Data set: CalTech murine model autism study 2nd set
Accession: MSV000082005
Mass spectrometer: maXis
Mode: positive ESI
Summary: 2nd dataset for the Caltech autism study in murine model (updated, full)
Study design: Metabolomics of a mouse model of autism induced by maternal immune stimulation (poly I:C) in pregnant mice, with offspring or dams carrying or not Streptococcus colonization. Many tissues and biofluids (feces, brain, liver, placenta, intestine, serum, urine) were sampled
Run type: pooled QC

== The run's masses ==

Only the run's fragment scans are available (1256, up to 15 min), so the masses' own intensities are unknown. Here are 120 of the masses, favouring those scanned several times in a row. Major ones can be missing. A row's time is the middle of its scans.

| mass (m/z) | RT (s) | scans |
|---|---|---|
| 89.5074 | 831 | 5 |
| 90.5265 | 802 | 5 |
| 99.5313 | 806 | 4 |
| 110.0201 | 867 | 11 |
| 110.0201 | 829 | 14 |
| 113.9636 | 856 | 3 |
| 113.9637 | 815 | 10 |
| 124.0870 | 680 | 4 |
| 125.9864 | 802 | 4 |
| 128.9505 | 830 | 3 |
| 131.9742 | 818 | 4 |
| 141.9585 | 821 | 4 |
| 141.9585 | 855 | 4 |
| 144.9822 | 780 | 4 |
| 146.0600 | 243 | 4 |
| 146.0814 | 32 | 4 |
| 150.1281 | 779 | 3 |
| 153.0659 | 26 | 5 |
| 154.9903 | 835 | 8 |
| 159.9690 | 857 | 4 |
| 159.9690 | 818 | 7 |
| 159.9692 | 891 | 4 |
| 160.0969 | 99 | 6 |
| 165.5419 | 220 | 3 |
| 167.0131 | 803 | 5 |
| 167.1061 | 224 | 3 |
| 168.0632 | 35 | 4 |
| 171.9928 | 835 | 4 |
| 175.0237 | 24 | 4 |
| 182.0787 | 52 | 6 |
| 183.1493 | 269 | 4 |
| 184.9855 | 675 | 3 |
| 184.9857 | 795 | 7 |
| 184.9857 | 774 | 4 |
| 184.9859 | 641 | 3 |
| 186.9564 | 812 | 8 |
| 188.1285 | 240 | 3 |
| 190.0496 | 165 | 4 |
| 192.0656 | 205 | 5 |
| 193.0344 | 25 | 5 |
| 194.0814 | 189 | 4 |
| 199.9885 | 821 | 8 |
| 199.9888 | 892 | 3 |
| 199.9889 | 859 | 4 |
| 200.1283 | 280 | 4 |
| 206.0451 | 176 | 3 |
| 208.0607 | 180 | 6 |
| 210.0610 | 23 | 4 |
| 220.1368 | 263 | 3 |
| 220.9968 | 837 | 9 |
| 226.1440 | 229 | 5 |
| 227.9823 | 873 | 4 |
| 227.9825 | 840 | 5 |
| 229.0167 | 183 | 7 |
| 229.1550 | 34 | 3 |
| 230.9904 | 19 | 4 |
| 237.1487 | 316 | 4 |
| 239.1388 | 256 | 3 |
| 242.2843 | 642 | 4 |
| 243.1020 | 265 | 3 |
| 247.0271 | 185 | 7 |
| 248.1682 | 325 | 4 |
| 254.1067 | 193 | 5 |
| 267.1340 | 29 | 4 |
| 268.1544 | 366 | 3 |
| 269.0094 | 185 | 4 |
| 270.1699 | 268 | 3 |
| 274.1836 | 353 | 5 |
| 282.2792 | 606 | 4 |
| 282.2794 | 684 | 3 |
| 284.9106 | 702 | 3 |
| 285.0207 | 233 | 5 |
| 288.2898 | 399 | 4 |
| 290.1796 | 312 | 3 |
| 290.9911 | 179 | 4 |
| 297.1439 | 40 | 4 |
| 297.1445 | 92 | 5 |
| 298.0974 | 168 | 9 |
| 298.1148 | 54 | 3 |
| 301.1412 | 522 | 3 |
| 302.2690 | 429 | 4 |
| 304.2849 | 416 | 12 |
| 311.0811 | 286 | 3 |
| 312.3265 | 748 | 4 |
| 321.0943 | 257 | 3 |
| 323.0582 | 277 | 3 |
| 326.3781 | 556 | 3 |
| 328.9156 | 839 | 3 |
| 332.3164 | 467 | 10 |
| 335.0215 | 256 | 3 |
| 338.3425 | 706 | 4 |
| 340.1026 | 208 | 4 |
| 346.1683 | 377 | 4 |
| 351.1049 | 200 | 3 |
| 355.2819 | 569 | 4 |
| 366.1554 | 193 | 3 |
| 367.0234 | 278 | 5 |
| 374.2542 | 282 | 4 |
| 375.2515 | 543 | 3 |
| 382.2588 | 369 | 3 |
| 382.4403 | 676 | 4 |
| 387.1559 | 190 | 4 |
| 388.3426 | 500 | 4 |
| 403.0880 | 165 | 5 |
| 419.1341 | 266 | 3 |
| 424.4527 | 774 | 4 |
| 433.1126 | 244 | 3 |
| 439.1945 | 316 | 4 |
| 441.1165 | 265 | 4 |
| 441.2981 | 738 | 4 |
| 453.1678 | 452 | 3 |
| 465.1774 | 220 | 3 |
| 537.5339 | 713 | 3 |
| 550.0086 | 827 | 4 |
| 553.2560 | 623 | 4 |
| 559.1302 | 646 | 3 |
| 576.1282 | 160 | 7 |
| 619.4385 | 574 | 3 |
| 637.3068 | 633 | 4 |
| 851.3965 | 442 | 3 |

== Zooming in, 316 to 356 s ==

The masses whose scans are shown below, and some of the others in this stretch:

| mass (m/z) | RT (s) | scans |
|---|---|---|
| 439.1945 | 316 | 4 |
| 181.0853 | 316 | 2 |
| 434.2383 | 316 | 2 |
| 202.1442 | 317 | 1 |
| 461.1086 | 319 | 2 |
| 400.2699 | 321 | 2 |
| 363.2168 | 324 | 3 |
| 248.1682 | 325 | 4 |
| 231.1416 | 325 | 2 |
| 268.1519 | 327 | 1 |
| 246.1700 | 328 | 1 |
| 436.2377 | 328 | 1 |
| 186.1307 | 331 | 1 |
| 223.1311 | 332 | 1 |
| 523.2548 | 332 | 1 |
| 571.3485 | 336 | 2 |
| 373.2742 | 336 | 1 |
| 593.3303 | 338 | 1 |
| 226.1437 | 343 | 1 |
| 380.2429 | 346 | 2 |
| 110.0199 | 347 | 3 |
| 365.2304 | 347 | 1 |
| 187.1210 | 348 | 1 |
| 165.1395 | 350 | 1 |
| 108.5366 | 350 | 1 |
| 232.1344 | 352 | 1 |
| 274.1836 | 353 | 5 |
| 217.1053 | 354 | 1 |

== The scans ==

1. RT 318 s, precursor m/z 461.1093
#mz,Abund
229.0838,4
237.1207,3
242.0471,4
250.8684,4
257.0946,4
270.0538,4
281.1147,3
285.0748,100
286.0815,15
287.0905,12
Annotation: Ion C22H21O11+, likely [M+H]+ of C22H20O11; structure open.
Peak formulas, by exact mass:
  287.0905 = C16H15O5+
  285.0748 = C16H13O5+

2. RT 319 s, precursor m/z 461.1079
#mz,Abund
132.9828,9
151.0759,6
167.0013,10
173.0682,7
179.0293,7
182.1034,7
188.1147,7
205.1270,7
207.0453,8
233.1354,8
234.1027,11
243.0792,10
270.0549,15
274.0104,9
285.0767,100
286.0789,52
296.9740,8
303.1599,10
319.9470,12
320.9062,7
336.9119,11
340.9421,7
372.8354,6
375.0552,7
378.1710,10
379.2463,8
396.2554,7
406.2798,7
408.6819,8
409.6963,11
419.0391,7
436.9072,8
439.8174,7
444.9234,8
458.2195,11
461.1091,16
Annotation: Ion C22H21O11+, likely [M+H]+ of C22H20O11; structure open.

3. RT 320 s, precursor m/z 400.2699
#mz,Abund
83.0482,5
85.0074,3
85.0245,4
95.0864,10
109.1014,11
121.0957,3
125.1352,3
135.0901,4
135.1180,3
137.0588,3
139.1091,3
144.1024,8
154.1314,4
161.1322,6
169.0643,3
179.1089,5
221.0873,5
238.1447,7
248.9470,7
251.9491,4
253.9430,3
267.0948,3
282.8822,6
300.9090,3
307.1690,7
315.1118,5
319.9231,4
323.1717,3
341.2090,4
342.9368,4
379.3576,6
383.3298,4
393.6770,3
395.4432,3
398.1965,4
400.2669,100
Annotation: Ion formula probably C21H38NO6+.

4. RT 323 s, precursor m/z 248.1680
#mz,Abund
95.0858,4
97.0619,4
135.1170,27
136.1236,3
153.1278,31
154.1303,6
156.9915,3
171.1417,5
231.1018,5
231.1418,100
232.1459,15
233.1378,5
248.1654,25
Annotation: Ion formula probably C12H26NO2S+. Another ion of the same compound would help confirm this.
Peak formulas, by exact mass:
  248.1654 = C12H26NO2S+ (precursor)
  231.1418 = C12H23O2S+ (NH3 lost)
  153.1278 = C10H17O+
  135.1170 = C10H15+

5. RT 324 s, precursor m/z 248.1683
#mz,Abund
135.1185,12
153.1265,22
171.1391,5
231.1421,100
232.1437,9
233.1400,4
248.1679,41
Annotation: Ion formula probably C12H26NO2S+.
Peak formulas, by exact mass:
  248.1679 = C12H26NO2S+ (precursor)
  231.1421 = C12H23O2S+ (NH3 lost)
  171.1391 = C10H19O2+ (C2H7NS lost)
  153.1265 = C10H17O+

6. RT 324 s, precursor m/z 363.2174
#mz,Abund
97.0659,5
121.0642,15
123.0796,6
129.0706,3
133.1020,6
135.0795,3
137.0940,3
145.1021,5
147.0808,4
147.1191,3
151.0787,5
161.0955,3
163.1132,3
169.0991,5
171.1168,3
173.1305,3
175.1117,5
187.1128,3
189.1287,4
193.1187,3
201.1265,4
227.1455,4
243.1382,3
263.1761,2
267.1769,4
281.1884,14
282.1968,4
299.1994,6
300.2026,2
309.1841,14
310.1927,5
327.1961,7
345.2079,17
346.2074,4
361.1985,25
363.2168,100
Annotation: The ion is C21H31O5+. A better scan would help confirm this.
Possible structures for C21H30O5 [M+H]+ (probability):
  18-hydroxycorticosterone, CC12CCC(=O)C=C1CCC1C2C(O)CC2(CO)C(C(=O)CO)CCC12, p=0.22
  Hydrocortisone, CC12CCC(=O)C=C1CCC1C2C(O)CC2(C)C1CCC2(O)C(=O)CO, p=0.16
  17,21-dihydroxy-5beta-pregnane-3,11,20-trione, CC12CCC(=O)CC1CCC1C2C(=O)CC2(C)C1CCC2(O)C(=O)CO, p=0.12
  CC12CCC(=O)C=C1CCC1C2C(=O)CC2(C)C1CCC2(O)C(O)CO, p=0.08
  CC12CCC(=O)C=C1CCC1C2C(O)=CC2(CO)C(C(O)CO)CCC12, p=0.05
  other, p=0.37
Peak formulas, by exact mass:
  363.2168 = C21H31O5+ (precursor)
  345.2079 = C21H29O4+ (H2O lost)
  327.1961 = C21H27O3+ (2 H2O lost)
  310.1927 = C21H26O2+•
  309.1841 = C21H25O2+ (3 H2O lost)
  299.1994 = C20H27O2+ (CH2O2 + H2O lost)
  282.1968 = C20H26O+•
  281.1884 = C20H25O+
  267.1769 = C19H23O+
  243.1382 = C16H19O2+
  201.1265 = C14H17O+
  189.1287 = C13H17O+
  187.1128 = C13H15O+
  175.1117 = C12H15O+
  171.1168 = C13H15+
  163.1132 = C11H15O+
  161.0955 = C11H13O+
  147.0808 = C10H11O+
  145.1021 = C11H13+
  135.0795 = C9H11O+
  133.1020 = C10H13+
  129.0706 = C10H9+
  123.0796 = C8H11O+
  121.0642 = C8H9O+
  97.0659 = C6H9O+

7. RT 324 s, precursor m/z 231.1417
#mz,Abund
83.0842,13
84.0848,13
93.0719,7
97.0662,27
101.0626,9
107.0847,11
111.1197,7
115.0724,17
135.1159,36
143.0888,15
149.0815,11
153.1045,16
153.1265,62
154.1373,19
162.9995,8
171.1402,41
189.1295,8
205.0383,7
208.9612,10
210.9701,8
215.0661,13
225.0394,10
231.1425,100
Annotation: Ion formula probably C12H23O2S+.

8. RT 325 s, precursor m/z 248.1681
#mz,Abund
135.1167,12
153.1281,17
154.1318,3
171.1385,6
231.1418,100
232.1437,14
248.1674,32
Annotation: Ion formula probably C12H26NO2S+.
Peak formulas, by exact mass:
  248.1674 = C12H26NO2S+ (precursor)
  231.1418 = C12H23O2S+ (NH3 lost)
  171.1385 = C10H19O2+ (C2H7NS lost)
  153.1281 = C10H17O+
  135.1167 = C10H15+

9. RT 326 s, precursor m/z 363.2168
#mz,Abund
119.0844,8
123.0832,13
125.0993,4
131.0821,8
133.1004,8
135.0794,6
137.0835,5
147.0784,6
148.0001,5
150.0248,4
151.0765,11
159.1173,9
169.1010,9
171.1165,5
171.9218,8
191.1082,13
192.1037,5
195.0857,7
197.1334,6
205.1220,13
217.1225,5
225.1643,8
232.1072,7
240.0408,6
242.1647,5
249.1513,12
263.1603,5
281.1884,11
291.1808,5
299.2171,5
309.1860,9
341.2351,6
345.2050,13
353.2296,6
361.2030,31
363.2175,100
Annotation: Ion C21H31O5+, likely [M+H]+ of C21H30O5; structure open.

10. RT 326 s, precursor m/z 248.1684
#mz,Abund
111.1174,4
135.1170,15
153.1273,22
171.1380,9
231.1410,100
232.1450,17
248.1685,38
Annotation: Ion formula probably C12H26NO2S+.
Peak formulas, by exact mass:
  248.1685 = C12H26NO2S+ (precursor)
  231.1410 = C12H23O2S+ (NH3 lost)
  171.1380 = C10H19O2+ (C2H7NS lost)
  153.1273 = C10H17O+
  135.1170 = C10H15+

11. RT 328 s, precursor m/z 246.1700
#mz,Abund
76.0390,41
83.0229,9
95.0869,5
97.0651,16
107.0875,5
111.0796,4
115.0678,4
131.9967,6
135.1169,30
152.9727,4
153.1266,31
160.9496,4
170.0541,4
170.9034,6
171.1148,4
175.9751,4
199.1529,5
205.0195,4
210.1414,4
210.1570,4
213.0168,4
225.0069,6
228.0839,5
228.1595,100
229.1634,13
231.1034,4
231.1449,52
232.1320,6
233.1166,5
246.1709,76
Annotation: The ion is C12H24NO4+. Likely class: Carboxylic acids and derivatives.
Peak formulas, by exact mass:
  246.1709 = C12H24NO4+ (precursor)
  228.1595 = C12H22NO3+ (H2O lost)
  153.1266 = C10H17O+ (C2H7NO3 lost)
  135.1169 = C10H15+
  97.0651 = C6H9O+
  95.0869 = C7H11+
  76.0390 = C2H6NO2+

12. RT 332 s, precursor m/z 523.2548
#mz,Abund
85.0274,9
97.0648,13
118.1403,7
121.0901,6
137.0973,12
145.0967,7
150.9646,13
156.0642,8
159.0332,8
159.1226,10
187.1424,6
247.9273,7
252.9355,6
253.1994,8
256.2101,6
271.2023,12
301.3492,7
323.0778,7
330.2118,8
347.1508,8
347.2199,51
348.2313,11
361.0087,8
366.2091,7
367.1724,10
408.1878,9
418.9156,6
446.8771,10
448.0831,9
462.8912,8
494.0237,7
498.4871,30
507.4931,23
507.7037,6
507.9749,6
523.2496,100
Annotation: Losses from the precursor: C6H8O6 to 347.2199. Formula: undetermined. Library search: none.

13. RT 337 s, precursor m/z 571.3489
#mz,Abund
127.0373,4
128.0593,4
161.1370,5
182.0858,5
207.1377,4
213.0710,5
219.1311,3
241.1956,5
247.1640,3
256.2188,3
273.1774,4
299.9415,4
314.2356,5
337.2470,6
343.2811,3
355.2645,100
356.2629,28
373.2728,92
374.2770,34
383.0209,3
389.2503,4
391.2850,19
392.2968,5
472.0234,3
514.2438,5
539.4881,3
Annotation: The ion is C30H51O10+.

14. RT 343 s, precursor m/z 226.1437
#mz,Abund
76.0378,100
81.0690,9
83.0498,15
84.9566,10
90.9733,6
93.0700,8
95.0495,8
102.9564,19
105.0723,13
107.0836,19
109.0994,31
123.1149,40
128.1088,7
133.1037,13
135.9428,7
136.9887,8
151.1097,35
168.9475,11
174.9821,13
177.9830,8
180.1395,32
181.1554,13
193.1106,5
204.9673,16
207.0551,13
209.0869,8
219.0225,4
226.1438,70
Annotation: Ion C12H20NO3+, likely [M+H]+ of C12H19NO3; structure open. Some main peaks are unassigned, so the spectrum may be mixed.

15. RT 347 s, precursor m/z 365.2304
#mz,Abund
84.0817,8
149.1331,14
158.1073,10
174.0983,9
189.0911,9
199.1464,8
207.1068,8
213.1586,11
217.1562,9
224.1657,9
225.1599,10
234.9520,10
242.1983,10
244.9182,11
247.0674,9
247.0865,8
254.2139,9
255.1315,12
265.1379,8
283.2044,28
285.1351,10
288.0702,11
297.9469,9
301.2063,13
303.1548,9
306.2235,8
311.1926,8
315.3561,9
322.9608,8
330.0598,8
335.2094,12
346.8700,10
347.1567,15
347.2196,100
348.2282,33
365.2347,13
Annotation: Losses from the precursor: H2O to 347.2196. Formula candidates: C16H33N2O7+, score 0.12. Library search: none.

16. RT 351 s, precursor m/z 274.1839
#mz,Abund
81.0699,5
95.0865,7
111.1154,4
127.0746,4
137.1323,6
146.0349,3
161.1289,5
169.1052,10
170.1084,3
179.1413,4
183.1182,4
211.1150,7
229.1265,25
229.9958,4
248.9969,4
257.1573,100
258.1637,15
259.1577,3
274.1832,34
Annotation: Ion formula probably C14H28NO2S+.
Peak formulas, by exact mass:
  274.1832 = C14H28NO2S+ (precursor)
  257.1573 = C14H25O2S+ (NH3 lost)
  229.1265 = C12H21O2S+ (C2H7N lost)
  211.1150 = C12H19OS+
  169.1052 = C10H17S+
  137.1323 = C10H17+
  127.0746 = C7H11O2+
  95.0865 = C7H11+
  81.0699 = C6H9+

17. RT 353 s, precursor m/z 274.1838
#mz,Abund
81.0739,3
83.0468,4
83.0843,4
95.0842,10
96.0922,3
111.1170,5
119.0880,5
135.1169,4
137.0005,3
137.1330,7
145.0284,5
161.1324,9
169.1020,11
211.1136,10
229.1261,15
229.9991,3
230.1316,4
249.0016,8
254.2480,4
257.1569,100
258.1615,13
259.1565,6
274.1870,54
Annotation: Losses from the precursor: NH3 to 257.1569, C2H7N to 229.1261. Formula candidates: C14H28NO2S+, score 0.31. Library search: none.

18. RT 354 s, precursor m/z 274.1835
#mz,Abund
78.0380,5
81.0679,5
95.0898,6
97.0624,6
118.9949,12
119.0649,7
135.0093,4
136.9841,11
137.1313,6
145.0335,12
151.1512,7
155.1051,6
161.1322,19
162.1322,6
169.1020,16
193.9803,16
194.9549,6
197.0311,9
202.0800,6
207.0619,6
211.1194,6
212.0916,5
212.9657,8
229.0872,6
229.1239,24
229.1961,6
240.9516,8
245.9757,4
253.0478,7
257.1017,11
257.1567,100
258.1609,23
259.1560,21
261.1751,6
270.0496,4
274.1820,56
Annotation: Losses from the precursor: NH3 to 257.1567. Formula: undetermined. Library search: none.

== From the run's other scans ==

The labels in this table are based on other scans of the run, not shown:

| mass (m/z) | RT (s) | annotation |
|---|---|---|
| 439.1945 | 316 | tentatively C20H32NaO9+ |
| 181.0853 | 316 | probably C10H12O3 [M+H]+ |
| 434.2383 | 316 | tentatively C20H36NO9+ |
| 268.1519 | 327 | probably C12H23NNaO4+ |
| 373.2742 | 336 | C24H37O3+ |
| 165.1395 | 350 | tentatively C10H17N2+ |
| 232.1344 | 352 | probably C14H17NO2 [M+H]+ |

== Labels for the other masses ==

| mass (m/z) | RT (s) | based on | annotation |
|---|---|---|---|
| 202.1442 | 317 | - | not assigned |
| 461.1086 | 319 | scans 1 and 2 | probably C22H20O11 [M+H]+ |
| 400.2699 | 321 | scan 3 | tentatively C21H38NO6+ |
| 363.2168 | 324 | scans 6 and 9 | probably C21H30O5 [M+H]+ |
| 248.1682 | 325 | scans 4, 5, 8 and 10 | tentatively C12H26NO2S+ |
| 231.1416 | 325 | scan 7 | tentatively C12H23O2S+ |
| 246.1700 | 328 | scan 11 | C12H24NO4+ |
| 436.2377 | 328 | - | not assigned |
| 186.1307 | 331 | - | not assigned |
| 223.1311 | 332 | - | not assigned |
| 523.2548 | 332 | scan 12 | not assigned |
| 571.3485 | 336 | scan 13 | probably C30H51O10+ |
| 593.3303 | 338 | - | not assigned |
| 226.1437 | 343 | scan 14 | probably C12H19NO3 [M+H]+ (the spectrum may be mixed) |
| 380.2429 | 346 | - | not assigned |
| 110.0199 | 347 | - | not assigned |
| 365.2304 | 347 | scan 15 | not assigned |
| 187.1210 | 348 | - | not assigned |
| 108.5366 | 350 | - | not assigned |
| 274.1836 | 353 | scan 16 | tentatively C14H28NO2S+ |
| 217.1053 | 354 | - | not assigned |